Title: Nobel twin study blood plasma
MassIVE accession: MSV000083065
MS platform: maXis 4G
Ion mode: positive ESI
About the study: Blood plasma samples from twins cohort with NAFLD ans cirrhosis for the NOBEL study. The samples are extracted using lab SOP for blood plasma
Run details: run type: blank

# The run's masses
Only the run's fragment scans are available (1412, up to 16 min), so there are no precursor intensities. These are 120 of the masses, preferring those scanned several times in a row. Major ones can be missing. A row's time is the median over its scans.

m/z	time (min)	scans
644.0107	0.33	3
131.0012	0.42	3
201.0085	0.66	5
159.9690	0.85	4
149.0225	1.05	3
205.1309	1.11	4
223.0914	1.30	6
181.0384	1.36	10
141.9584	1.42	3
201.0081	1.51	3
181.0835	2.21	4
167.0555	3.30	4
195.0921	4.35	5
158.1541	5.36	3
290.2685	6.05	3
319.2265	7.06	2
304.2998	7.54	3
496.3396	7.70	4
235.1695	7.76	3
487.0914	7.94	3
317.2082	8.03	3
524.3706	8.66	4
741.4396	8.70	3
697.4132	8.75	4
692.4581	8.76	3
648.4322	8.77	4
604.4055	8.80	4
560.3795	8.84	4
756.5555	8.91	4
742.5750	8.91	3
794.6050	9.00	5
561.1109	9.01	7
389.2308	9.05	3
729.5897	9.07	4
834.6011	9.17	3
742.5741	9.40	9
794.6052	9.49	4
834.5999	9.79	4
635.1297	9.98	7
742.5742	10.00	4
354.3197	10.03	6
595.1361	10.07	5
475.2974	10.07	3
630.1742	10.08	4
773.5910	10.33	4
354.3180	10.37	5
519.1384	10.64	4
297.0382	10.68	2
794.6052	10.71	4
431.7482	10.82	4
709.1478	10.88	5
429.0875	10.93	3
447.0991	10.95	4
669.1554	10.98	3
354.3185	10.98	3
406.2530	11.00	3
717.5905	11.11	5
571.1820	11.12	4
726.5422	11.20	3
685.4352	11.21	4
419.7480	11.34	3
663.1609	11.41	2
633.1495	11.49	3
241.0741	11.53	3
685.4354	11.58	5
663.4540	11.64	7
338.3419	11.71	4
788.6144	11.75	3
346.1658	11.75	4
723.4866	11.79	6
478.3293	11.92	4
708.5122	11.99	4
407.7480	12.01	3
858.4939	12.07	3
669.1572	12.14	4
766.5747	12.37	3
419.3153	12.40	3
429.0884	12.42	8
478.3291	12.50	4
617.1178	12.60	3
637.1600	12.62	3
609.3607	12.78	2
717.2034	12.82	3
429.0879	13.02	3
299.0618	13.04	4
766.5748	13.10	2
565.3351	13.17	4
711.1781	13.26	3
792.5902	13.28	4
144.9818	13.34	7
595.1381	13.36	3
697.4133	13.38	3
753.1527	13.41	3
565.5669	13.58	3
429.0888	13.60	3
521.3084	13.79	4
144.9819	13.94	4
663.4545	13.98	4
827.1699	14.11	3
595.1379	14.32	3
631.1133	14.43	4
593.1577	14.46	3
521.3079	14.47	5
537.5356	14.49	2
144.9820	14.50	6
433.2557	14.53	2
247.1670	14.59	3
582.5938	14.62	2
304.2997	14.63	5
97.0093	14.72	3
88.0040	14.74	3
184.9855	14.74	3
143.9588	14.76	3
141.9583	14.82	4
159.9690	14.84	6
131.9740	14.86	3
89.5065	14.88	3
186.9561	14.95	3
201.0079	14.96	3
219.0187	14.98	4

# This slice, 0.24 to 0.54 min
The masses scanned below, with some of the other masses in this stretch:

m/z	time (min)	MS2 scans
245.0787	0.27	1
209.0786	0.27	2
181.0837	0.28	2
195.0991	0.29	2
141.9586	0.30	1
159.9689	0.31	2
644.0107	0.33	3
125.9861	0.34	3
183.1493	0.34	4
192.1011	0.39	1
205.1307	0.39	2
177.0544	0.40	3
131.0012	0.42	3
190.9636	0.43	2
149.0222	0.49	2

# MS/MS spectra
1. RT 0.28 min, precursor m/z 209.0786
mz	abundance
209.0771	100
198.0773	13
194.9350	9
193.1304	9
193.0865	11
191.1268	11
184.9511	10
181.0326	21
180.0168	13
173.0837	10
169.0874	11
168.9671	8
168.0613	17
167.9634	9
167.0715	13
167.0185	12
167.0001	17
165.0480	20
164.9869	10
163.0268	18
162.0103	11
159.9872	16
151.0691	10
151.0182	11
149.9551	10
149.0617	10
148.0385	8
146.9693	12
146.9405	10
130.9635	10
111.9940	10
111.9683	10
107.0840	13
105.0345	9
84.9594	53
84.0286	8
Ion formula probably C9H14NaO4+. A better scan would help confirm this. Some main peaks are unassigned, so the spectrum may be mixed.

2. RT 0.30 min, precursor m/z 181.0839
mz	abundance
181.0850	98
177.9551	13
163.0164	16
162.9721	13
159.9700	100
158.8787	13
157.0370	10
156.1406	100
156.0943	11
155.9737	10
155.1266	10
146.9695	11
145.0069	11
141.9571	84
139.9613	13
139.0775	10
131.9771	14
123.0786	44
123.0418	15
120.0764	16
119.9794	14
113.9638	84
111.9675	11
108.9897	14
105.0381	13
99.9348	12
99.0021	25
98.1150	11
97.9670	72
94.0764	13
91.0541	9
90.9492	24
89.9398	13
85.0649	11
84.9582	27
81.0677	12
Reads as inorganic or metal-containing ion. A better scan would help confirm this.

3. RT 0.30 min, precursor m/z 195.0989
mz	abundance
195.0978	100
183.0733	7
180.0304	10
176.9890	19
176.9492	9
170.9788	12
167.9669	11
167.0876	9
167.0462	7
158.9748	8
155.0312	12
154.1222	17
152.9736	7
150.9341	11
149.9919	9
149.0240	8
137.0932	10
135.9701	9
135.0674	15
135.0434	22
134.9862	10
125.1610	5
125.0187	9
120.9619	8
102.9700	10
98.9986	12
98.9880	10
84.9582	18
Ion formula probably C9H16NaO3+. A better scan would help confirm this.

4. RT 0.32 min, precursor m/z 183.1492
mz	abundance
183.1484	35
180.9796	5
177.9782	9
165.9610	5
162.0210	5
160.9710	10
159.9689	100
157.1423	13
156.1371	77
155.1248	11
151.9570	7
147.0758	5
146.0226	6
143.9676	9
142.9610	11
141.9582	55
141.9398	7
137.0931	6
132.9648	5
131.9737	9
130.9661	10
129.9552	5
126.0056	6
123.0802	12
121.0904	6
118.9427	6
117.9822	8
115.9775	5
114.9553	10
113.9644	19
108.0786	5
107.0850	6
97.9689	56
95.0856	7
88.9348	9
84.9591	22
The ion is C10H19N2O+. A better scan would help confirm this. Some main peaks are unassigned, so the spectrum may be mixed.

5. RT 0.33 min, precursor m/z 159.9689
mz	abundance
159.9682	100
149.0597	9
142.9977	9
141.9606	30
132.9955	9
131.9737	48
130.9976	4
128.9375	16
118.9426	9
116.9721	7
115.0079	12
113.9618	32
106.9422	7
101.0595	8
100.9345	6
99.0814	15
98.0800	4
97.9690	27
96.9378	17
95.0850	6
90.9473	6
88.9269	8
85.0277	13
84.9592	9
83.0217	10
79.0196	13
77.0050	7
Losses from the precursor: CO to 131.9737. No formula scored well. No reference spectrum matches.

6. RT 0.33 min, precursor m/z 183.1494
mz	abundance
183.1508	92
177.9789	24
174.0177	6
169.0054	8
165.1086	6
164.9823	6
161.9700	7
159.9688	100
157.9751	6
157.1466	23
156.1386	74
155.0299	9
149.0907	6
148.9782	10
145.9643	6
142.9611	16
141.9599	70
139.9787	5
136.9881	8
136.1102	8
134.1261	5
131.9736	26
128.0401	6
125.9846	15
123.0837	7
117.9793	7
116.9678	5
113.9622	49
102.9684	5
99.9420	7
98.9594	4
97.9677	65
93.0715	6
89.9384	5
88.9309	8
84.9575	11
Reads as inorganic or metal-containing ion.

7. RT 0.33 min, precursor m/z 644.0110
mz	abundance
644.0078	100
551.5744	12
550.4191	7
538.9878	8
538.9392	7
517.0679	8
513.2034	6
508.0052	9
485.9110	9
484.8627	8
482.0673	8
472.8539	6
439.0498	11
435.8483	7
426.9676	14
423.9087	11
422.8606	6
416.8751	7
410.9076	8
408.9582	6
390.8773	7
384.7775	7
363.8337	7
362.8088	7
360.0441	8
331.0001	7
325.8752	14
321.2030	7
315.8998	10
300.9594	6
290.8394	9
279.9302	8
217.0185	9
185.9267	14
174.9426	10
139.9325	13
Reads as inorganic or metal-containing ion.

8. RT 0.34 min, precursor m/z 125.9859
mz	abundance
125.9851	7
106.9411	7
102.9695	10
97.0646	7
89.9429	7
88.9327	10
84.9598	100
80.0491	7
Probably not a sample metabolite as such: calcium adduct ion, CaC3H4NO2+.

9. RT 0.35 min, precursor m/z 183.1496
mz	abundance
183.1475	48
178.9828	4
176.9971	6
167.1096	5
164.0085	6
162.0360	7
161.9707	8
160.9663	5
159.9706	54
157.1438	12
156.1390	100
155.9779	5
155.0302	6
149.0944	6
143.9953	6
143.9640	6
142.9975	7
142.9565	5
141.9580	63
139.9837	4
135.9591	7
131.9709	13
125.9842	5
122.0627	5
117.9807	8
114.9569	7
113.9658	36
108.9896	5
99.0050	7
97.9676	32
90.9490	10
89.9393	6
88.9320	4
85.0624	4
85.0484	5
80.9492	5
C10H19N2O+; most likely C10H18N2O as [M+H]+. No structure assigned. Some main peaks are unassigned, so the spectrum may be mixed.

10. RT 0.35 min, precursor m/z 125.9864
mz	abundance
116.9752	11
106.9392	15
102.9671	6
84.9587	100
Reads as inorganic or metal-containing ion.

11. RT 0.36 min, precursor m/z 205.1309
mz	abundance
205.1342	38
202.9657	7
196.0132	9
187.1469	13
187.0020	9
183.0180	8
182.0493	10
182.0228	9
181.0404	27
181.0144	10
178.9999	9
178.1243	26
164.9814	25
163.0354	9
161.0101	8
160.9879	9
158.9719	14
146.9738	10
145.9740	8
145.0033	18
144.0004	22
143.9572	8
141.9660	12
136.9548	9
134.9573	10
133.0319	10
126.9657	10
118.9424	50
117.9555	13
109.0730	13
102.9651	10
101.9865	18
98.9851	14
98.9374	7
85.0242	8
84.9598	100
The ion is C10H18N2NaO+. This ion alone may not settle the call. Some main peaks are unassigned, so the spectrum may be mixed.

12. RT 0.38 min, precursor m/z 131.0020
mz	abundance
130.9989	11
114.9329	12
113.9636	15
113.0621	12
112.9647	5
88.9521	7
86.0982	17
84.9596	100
Reads as inorganic or metal-containing ion.

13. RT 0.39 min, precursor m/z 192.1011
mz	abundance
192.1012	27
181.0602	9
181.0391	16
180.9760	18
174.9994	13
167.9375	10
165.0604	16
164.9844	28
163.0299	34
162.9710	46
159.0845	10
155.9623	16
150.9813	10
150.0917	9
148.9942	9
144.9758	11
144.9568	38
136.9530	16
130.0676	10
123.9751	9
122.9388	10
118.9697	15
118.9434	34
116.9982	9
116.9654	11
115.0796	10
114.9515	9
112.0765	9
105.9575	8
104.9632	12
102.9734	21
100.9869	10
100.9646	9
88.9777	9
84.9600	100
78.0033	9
No formula scored well. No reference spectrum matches.

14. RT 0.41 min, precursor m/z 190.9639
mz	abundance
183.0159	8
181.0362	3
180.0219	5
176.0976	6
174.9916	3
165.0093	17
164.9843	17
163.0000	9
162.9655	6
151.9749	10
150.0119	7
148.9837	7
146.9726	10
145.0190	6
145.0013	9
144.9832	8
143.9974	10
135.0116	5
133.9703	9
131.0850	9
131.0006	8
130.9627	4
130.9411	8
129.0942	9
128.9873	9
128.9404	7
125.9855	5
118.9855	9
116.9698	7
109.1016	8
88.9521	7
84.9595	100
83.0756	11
No formula scored well. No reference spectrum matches.

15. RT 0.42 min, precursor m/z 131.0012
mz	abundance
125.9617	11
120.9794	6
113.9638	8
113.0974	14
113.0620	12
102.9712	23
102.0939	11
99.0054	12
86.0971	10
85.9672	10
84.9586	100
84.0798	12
Losses from the precursor: C2H6O to 84.9586. No formula scored well. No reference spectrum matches.

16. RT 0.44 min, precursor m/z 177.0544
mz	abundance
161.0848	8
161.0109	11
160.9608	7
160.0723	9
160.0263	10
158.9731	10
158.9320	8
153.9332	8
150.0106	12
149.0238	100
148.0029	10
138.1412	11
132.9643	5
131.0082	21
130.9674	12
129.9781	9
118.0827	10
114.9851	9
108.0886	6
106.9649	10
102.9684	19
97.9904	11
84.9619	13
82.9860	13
Ion formula probably C10H9O3+. Some main peaks are unassigned, so the spectrum may be mixed.

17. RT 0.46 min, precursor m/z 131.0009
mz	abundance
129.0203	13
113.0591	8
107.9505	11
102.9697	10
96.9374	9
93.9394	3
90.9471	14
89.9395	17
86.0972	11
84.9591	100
Reads as inorganic or metal-containing ion.

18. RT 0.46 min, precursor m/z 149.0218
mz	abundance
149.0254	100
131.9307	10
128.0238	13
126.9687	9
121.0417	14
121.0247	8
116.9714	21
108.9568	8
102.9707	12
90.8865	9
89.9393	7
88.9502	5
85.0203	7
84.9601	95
Reads as inorganic or metal-containing ion.

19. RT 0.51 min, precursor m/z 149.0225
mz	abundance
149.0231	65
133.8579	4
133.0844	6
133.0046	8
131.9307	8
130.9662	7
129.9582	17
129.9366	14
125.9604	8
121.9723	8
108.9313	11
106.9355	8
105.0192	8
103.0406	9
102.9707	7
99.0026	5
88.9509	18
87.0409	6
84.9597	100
Reads as inorganic or metal-containing ion.

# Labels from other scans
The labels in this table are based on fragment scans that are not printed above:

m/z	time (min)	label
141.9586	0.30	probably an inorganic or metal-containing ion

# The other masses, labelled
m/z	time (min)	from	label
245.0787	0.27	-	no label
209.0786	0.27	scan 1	tentatively C9H14NaO4+ (the spectrum may be mixed)
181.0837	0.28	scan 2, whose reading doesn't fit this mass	no label
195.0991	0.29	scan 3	tentatively C9H16NaO3+
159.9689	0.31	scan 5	no label
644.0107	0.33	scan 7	probably an inorganic or metal-containing ion
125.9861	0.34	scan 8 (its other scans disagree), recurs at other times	probably a calcium adduct ion (perhaps background, or a peak's tail)
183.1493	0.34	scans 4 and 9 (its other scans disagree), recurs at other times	probably C10H18N2O [M+H]+ (the spectrum may be mixed) (perhaps background, or a peak's tail)
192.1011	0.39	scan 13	no label
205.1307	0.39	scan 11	probably C10H18N2NaO+ (the spectrum may be mixed)
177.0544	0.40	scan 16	tentatively C10H9O3+ (the spectrum may be mixed)
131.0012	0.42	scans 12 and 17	probably an inorganic or metal-containing ion
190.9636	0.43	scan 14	no label
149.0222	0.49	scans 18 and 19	probably an inorganic or metal-containing ion